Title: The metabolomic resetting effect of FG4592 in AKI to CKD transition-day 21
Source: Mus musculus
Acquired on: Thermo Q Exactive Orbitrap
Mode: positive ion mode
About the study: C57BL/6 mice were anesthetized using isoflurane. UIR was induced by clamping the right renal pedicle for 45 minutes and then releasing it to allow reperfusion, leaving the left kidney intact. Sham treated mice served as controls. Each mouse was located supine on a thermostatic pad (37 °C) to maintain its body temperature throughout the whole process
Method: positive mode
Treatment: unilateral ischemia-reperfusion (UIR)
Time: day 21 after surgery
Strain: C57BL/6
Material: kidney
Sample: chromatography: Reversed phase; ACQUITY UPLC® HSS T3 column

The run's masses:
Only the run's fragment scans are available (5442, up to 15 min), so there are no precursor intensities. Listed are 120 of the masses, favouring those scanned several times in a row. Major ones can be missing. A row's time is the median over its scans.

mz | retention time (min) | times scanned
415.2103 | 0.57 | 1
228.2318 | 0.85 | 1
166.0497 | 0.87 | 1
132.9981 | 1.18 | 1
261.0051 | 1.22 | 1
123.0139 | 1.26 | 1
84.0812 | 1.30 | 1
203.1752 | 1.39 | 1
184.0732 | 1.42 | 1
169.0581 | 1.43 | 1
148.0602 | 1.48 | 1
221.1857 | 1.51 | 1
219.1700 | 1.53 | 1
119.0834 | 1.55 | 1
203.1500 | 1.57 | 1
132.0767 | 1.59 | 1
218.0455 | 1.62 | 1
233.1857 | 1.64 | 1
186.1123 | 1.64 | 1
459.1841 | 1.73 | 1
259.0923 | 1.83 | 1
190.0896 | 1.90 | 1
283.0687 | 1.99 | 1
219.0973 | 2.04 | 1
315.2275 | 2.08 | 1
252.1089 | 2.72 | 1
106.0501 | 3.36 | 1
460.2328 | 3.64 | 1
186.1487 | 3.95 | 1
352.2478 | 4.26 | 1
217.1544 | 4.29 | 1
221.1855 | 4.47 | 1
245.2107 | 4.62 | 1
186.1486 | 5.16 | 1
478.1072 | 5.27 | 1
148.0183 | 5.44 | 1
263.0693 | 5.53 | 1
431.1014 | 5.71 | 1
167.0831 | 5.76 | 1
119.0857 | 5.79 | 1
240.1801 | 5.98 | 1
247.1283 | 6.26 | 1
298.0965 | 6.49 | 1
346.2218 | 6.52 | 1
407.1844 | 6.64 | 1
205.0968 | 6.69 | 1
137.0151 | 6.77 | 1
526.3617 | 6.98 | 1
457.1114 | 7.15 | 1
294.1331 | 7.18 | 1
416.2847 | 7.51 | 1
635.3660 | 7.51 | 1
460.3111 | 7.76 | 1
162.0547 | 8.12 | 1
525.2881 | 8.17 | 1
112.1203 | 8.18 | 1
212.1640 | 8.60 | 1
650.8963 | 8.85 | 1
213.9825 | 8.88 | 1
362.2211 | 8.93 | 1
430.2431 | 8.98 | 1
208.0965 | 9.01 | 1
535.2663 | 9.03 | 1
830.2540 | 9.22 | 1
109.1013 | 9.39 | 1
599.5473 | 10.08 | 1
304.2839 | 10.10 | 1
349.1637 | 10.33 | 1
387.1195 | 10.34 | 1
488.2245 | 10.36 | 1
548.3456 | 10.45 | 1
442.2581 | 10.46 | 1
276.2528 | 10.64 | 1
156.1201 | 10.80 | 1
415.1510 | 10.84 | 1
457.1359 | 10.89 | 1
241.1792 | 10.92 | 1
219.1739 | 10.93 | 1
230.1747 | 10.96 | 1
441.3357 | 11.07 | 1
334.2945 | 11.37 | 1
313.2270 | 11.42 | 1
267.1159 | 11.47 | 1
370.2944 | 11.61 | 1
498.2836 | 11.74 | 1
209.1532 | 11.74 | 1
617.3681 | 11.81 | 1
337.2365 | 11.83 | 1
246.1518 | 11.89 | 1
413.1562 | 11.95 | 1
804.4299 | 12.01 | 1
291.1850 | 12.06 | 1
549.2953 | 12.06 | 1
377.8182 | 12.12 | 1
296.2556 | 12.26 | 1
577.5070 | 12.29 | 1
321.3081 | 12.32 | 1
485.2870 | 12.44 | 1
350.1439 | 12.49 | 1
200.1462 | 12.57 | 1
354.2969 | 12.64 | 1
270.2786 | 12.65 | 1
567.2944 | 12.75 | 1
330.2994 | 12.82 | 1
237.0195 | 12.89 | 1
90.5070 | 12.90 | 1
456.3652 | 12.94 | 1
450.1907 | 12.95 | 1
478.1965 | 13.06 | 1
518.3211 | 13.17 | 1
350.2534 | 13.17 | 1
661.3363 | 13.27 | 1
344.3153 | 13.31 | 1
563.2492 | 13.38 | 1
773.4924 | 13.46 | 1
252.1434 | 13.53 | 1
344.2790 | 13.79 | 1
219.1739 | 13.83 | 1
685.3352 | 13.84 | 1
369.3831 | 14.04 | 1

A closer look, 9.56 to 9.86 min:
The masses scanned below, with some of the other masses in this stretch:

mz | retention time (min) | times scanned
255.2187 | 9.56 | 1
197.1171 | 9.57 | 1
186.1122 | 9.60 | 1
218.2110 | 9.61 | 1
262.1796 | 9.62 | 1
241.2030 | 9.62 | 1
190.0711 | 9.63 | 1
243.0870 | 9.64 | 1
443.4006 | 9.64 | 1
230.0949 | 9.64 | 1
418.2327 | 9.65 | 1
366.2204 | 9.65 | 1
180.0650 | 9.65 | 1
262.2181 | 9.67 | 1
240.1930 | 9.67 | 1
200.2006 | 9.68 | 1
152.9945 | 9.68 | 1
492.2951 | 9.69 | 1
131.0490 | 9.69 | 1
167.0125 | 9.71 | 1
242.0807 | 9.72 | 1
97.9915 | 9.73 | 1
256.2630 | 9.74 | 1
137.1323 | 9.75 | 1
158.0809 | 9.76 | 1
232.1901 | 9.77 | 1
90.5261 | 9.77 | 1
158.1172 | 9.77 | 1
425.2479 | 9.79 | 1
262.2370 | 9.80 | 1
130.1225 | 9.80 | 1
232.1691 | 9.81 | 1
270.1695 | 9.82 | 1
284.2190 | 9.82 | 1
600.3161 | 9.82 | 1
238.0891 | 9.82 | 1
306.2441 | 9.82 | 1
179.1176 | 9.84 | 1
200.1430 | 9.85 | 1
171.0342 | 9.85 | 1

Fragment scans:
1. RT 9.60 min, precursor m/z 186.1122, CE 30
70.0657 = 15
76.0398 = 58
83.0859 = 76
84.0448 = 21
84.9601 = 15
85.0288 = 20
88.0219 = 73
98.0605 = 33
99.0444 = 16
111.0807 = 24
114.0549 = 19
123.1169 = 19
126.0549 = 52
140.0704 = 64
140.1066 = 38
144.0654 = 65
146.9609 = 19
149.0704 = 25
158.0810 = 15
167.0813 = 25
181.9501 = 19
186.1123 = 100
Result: Likely formula C9H15NO3 ([M+H]+, ion C9H16NO3+). Class: Carboxylic acids and derivatives. The spectrum may be mixed.
Candidates for C9H15NO3 [M+H]+, with the chance of each: N-[(3E)-hept-3-enoyl]glycine, CCCC=CCC(=O)NCC(=O)O (0.15) | something else (0.85)
Assigned peaks: 186.1123 C9H16NO3+ (precursor) | 158.0810 C7H12NO3+ (loss of C2H4) | 144.0654 C6H10NO3+ (loss of C3H6) | 140.1066 C8H14NO+ (loss of CH2O2) | 140.0704 C7H10NO2+ (loss of C2H6O) | 126.0549 C6H8NO2+ (loss of C3H8O) | 114.0549 C5H8NO2+ (loss of C4H8O) | 111.0807 C7H11O+ (loss of C2H5NO2) | 99.0444 C5H7O2+ (loss of C4H9NO) | 98.0605 C5H8NO+ (loss of C4H8O2) | 85.0288 C4H5O2+ | 84.0448 C4H6NO+ | 83.0859 C6H11+ | 76.0398 C2H6NO2+ | 70.0657 C4H8N+

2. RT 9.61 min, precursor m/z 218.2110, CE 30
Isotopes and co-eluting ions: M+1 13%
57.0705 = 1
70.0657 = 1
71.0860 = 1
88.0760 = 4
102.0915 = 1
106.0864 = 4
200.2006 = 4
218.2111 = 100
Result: [M+H]+ of C12H27NO2; best candidate, uncertain: 2-[2-hydroxyethyl(octyl)amino]ethanol, CCCCCCCCN(CCO)CCO. Class: Organonitrogen compounds.
Candidates, with the chance of each: 2-[2-hydroxyethyl(octyl)amino]ethanol, CCCCCCCCN(CCO)CCO as [M+H]+ (0.59) | Dodecanoic acid, CCCCCCCCCCCC(=O)O as [M+NH4]+ (0.07) | something else (0.34)
Assigned peaks: 218.2111 C12H28NO2+ (precursor) | 200.2006 C12H26NO+ (loss of H2O) | 106.0864 C4H12NO2+ | 102.0915 C5H12NO+ | 88.0760 C4H10NO+ | 71.0860 C5H11+ | 70.0657 C4H8N+ | 57.0705 C4H9+

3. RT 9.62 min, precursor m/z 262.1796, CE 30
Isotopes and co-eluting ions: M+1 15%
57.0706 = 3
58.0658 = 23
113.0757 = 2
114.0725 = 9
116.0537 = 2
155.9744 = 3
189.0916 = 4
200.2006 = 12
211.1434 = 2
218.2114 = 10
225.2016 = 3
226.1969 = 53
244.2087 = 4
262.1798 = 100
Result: The ion is C16H24NO2+. This scan alone may not settle the call.

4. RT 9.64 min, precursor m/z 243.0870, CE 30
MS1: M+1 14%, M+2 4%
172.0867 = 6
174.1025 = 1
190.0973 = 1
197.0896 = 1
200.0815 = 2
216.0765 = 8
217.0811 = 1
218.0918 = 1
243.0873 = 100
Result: [M+H]+ of C12H10N4O2: lumichrome, Cc1cc2nc3[nH]c(=O)[nH]c(=O)c3nc2cc1C. Class: Pteridines and derivatives.
Candidates for C12H10N4O2 [M+H]+, with the chance of each: lumichrome, Cc1cc2nc3[nH]c(=O)[nH]c(=O)c3nc2cc1C (0.94) | something else (0.06)
Assigned peaks: 243.0873 C12H11N4O2+ (precursor) | 216.0765 C11H10N3O2+ (loss of HCN) | 200.0815 C11H10N3O+ (loss of HNCO) | 172.0867 C10H10N3+ (loss of C2HNO2)

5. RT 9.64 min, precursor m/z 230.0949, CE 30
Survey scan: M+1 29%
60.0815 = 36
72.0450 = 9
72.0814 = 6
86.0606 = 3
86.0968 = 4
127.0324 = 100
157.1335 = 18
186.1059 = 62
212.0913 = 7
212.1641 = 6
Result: Mass differences fit CO2 to 186.1059. Fragments with one fitting formula: 72.0814 C4H10N+, 72.0450 C3H6NO+.

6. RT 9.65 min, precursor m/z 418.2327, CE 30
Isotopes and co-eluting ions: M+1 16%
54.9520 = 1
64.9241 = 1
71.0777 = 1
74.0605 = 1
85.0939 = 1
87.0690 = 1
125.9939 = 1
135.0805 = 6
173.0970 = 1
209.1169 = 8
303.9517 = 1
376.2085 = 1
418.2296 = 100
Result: Fragments with one fitting formula: 135.0805 C9H11O+, 74.0605 C3H8NO+. Ranked ion formulas (unconfirmed): C22H32N3O5+, score 0.50.

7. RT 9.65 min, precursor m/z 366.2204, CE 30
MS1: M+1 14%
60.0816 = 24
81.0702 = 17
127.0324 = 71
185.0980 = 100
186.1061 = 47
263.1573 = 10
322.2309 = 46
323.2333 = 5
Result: Mass differences fit CO2 to 322.2309. Ranked ion formulas (unconfirmed): C19H32N3O2S+, score 0.55. Top candidate: [M+H]+ of C19H31N3O2S. Assuming C19H32N3O2S+: peaks explained: 322.2309 C18H32N3S+, 263.1573 C15H23N2S+, 186.1061 C8H16N3S+, 127.0324 C5H7N2S+, 81.0702 C6H9+, 60.0816 C3H10N+.

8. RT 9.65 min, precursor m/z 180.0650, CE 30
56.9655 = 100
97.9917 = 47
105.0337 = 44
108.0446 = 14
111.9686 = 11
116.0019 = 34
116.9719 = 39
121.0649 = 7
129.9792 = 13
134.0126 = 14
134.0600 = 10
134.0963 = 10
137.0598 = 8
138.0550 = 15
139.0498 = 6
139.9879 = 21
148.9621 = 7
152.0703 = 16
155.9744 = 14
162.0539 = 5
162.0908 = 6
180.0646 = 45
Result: Ion formula probably C9H10NO3+. This ion alone may not settle the call. Some main peaks are unassigned, so the spectrum may be mixed. The spectrum may be mixed.

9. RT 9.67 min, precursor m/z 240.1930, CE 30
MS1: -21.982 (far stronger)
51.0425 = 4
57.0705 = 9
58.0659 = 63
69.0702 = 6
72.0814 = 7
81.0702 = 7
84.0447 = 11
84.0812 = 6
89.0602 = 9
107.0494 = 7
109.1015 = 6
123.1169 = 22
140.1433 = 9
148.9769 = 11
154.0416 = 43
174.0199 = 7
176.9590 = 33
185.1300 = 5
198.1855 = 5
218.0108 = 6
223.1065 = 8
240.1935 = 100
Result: Elutes with scan 2, and together they fit one molecule, C12H27NO2, as [M+H]+ there and [M+Na]+ here. [M+Na]+ of C12H27NO2; best candidate, uncertain: 2-[2-hydroxyethyl(octyl)amino]ethanol, CCCCCCCCN(CCO)CCO. Class: Organonitrogen compounds. This ion alone may not settle the call.
Assigned peaks: 240.1935 C12H27NNaO2+ (precursor) | 198.1855 C12H24NO+ | 140.1433 C9H18N+ | 123.1169 C9H15+ | 109.1015 C8H13+ | 84.0812 C5H10N+ | 81.0702 C6H9+ | 72.0814 C4H10N+ | 69.0702 C5H9+ | 58.0659 C3H8N+ | 57.0705 C4H9+

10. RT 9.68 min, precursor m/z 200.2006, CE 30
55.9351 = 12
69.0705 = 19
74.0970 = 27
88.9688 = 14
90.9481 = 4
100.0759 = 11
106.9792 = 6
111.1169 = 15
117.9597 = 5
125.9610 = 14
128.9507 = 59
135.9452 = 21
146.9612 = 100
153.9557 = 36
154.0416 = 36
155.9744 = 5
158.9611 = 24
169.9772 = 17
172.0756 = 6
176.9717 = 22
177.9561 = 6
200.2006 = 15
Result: Likely formula C12H25NO ([M+H]+, ion C12H26NO+). Some main peaks are unassigned, so the spectrum may be mixed. The spectrum may be mixed.

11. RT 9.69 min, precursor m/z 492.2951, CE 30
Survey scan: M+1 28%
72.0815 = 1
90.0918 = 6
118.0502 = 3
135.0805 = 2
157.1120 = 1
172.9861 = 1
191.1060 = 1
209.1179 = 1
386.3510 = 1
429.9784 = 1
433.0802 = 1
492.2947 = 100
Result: Ion formula probably C27H42NO7+.
Assigned peaks: 492.2947 C27H42NO7+ (precursor) | 209.1179 C12H17O3+ | 135.0805 C9H11O+ | 118.0502 C4H8NO3+ | 90.0918 C4H12NO+ | 72.0815 C4H10N+

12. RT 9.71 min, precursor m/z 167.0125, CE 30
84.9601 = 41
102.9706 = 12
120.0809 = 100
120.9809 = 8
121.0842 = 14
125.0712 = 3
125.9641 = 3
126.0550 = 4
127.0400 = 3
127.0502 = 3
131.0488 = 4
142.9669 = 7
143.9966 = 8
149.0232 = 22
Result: Unassigned. The spectrum may be mixed.

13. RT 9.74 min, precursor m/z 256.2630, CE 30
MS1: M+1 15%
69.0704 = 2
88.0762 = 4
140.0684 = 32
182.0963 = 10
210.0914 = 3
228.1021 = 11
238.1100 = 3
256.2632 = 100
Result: Fragments with one fitting formula: 88.0762 C4H10NO+, 69.0704 C5H9+.

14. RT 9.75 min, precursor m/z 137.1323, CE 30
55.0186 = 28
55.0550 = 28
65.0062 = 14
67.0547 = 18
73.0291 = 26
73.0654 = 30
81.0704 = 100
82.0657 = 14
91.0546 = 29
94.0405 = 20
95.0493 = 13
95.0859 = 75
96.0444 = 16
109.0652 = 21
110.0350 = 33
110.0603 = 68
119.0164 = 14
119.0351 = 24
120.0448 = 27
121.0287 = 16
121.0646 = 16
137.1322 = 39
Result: The ion is C10H17+. The spectrum may be mixed.

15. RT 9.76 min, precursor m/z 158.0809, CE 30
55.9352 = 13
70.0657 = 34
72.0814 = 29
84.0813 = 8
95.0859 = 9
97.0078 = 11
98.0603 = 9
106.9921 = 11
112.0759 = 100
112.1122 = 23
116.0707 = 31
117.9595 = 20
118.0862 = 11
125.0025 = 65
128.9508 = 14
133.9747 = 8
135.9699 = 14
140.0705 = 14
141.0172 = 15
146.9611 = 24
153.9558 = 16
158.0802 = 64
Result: The ion is C7H12NO3+. The spectrum may be mixed.

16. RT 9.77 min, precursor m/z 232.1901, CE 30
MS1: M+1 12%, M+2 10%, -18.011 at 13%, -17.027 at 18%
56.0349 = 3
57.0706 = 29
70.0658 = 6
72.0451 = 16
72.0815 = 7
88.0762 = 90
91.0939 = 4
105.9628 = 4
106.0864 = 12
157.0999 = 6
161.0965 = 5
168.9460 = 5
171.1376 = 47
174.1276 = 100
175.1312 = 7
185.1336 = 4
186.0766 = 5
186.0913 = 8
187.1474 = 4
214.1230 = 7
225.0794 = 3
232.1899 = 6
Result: Ion formula probably C12H26NO3+. This spectrum alone may not be enough to confirm it.
Candidates for C12H25NO3 [M+H]+, with the chance of each: N,N-bis(2-hydroxyethyl)octanamide, CCCCCCCC(=O)N(CCO)CCO (0.41) | something else (0.59)
Assigned peaks: 232.1899 C12H26NO3+ (precursor) | 171.1376 C10H19O2+ (loss of C2H7NO) | 106.0864 C4H12NO2+ | 88.0762 C4H10NO+ | 72.0815 C4H10N+ | 72.0451 C3H6NO+ | 70.0658 C4H8N+ | 57.0706 C4H9+

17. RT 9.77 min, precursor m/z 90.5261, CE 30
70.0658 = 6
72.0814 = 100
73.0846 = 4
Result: No annotation. The spectrum may be mixed.

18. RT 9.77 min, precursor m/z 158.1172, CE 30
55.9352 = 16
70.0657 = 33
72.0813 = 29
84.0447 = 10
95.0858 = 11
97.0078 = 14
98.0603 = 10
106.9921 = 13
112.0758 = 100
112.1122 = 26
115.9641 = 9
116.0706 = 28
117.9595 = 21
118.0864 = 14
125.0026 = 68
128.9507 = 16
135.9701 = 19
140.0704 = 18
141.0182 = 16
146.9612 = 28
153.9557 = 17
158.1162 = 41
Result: Likely formula C8H15NO2 ([M+H]+, ion C8H16NO2+).
Assigned peaks: 158.1162 C8H16NO2+ (precursor) | 118.0864 C5H12NO2+ (loss of C3H4) | 116.0706 C5H10NO2+ (loss of C3H6) | 112.1122 C7H14N+ (loss of CH2O2) | 112.0758 C6H10NO+ (loss of C2H6O) | 98.0603 C5H8NO+ (loss of C3H8O) | 95.0858 C7H11+ (loss of CH5NO2) | 84.0447 C4H6NO+ (loss of C4H10O) | 72.0813 C4H10N+ (loss of C4H6O2) | 70.0657 C4H8N+ (loss of C4H8O2)

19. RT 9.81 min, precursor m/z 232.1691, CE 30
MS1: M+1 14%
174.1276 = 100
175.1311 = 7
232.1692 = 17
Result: The ion is C15H22NO+.
Assigned peaks: 232.1692 C15H22NO+ (precursor) | 174.1276 C12H16N+ (loss of C3H6O)

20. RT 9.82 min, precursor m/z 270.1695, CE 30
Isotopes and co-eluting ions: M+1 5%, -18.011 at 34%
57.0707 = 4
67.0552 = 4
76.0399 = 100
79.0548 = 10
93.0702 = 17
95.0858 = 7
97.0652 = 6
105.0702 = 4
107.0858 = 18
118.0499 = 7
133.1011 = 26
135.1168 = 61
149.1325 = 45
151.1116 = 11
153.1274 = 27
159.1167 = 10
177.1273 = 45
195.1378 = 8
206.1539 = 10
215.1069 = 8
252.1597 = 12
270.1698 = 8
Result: Likely formula C14H23NO4 ([M+H]+, ion C14H24NO4+). Class: Carboxylic acids and derivatives.
Candidates for C14H23NO4 [M+H]+, with the chance of each: CCCCCC1C(=O)CCC1CC(=O)NCC(=O)O (in silico) (0.12) | something else (0.88)
Assigned peaks: 270.1698 C14H24NO4+ (precursor) | 252.1597 C14H22NO3+ (loss of H2O) | 206.1539 C13H20NO+ (loss of CH2O2 + H2O) | 195.1378 C12H19O2+ (loss of C2H5NO2) | 177.1273 C12H17O+ (loss of C2H7NO3) | 159.1167 C12H15+ | 153.1274 C10H17O+ | 151.1116 C10H15O+ | 149.1325 C11H17+ | 135.1168 C10H15+ | 133.1011 C10H13+ | 118.0499 C4H8NO3+ | 107.0858 C8H11+ | 97.0652 C6H9O+ | 95.0858 C7H11+ | 93.0702 C7H9+ | 79.0548 C6H7+ | 76.0399 C2H6NO2+

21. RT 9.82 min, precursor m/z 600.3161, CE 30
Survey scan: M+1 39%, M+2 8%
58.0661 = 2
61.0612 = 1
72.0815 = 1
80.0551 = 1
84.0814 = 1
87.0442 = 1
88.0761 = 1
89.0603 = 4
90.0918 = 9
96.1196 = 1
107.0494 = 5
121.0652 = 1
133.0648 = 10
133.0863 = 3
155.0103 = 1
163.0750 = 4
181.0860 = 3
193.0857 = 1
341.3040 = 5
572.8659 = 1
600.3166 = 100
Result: Fragments with one fitting formula: 133.0863 C6H13O3+, 121.0652 C8H9O+, 107.0494 C7H7O+, 90.0918 C4H12NO+, 89.0603 C4H9O2+, 88.0761 C4H10NO+, 87.0442 C4H7O2+, 84.0814 C5H10N+, 72.0815 C4H10N+. Often a marker: 133.0863 (polyethylene glycol unit), 89.0603 (polyethylene glycol unit); isomers are possible.

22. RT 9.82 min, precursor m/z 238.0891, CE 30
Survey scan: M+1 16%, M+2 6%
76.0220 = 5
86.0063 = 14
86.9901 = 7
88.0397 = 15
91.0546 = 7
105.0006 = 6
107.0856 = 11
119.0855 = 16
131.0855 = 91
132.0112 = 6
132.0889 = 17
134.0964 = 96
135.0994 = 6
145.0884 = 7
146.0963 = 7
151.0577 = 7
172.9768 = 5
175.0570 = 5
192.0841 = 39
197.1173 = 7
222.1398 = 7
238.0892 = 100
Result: Likely formula C12H15NO2S ([M+H]+, ion C12H16NO2S+). Class: Carboxylic acids and derivatives.
Assigned peaks: 238.0892 C12H16NO2S+ (precursor) | 192.0841 C11H14NS+ (loss of CH2O2) | 175.0570 C11H11S+ (loss of CH5NO2) | 151.0577 C9H11S+ (loss of C3H5NO2) | 146.0963 C10H12N+ (loss of C2H4O2S) | 134.0964 C9H12N+ | 132.0112 C4H6NO2S+ | 131.0855 C10H11+ | 119.0855 C9H11+ | 107.0856 C8H11+ | 105.0006 C3H5O2S+ | 91.0546 C7H7+ | 88.0397 C3H6NO2+ | 86.9901 C3H3OS+ | 86.0063 C3H4NS+ | 76.0220 C2H6NS+

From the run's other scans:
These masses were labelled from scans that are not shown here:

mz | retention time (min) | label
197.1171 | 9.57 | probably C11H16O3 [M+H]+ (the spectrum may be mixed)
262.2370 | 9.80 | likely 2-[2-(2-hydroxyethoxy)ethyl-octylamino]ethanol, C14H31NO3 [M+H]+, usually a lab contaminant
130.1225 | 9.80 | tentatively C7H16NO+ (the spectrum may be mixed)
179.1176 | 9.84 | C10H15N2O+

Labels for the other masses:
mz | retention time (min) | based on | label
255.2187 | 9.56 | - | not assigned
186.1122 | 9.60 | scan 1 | probably C9H15NO3 [M+H]+ (the spectrum may be mixed)
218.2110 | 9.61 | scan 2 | tentatively 2-[2-hydroxyethyl(octyl)amino]ethanol, C12H27NO2 [M+H]+, usually a lab contaminant
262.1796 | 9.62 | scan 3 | probably C16H24NO2+
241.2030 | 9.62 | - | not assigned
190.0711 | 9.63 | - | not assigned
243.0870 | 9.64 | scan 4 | lumichrome, C12H10N4O2 [M+H]+
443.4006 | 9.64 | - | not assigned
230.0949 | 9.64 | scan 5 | not assigned
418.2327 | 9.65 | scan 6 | not assigned
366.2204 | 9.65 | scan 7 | not assigned
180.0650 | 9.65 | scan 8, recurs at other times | tentatively C9H10NO3+ (the spectrum may be mixed) (perhaps background, or a peak's tail)
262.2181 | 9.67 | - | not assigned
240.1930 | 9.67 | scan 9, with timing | probably [M+Na]+ of the molecule that gives 218.2110 (tentatively 2-[2-hydroxyethyl(octyl)amino]ethanol), usually a lab contaminant
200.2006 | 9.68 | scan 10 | probably C12H25NO [M+H]+ (the spectrum may be mixed)
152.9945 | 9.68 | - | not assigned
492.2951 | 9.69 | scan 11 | tentatively C27H42NO7+
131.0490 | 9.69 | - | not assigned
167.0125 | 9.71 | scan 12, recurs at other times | not assigned (perhaps background, or a peak's tail)
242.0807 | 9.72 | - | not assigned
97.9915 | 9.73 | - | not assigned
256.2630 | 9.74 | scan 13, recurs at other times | not assigned (perhaps background, or a peak's tail)
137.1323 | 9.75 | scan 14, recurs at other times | probably C10H17+ (the spectrum may be mixed) (perhaps background, or a peak's tail)
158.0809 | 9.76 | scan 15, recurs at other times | probably C7H12NO3+ (the spectrum may be mixed) (perhaps background, or a peak's tail)
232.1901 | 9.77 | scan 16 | tentatively C12H26NO3+
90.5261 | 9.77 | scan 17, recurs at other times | not assigned (perhaps background, or a peak's tail)
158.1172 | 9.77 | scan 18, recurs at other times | probably C8H15NO2 [M+H]+ (perhaps background, or a peak's tail)
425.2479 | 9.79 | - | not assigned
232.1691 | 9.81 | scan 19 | C15H22NO+
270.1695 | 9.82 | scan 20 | probably C14H23NO4 [M+H]+
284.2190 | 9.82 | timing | probably [M+Na]+ of the molecule that gives 262.2370 (C14H31NO3), usually a lab contaminant
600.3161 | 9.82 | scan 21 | not assigned
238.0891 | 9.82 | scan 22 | probably C12H15NO2S [M+H]+
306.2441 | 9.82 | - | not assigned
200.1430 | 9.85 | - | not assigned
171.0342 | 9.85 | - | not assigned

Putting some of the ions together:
- At 9.61 min, 2 masses probably come from one molecule, tentatively 2-[2-hydroxyethyl(octyl)amino]ethanol (C12H27NO2), usually a lab contaminant: 218.2110 [M+H]+ and 240.1930 [M+Na]+.
- At 9.80 min, 2 masses probably come from one molecule, likely 2-[2-(2-hydroxyethoxy)ethyl-octylamino]ethanol (C14H31NO3), usually a lab contaminant: 262.2370 [M+H]+ and 284.2190 [M+Na]+.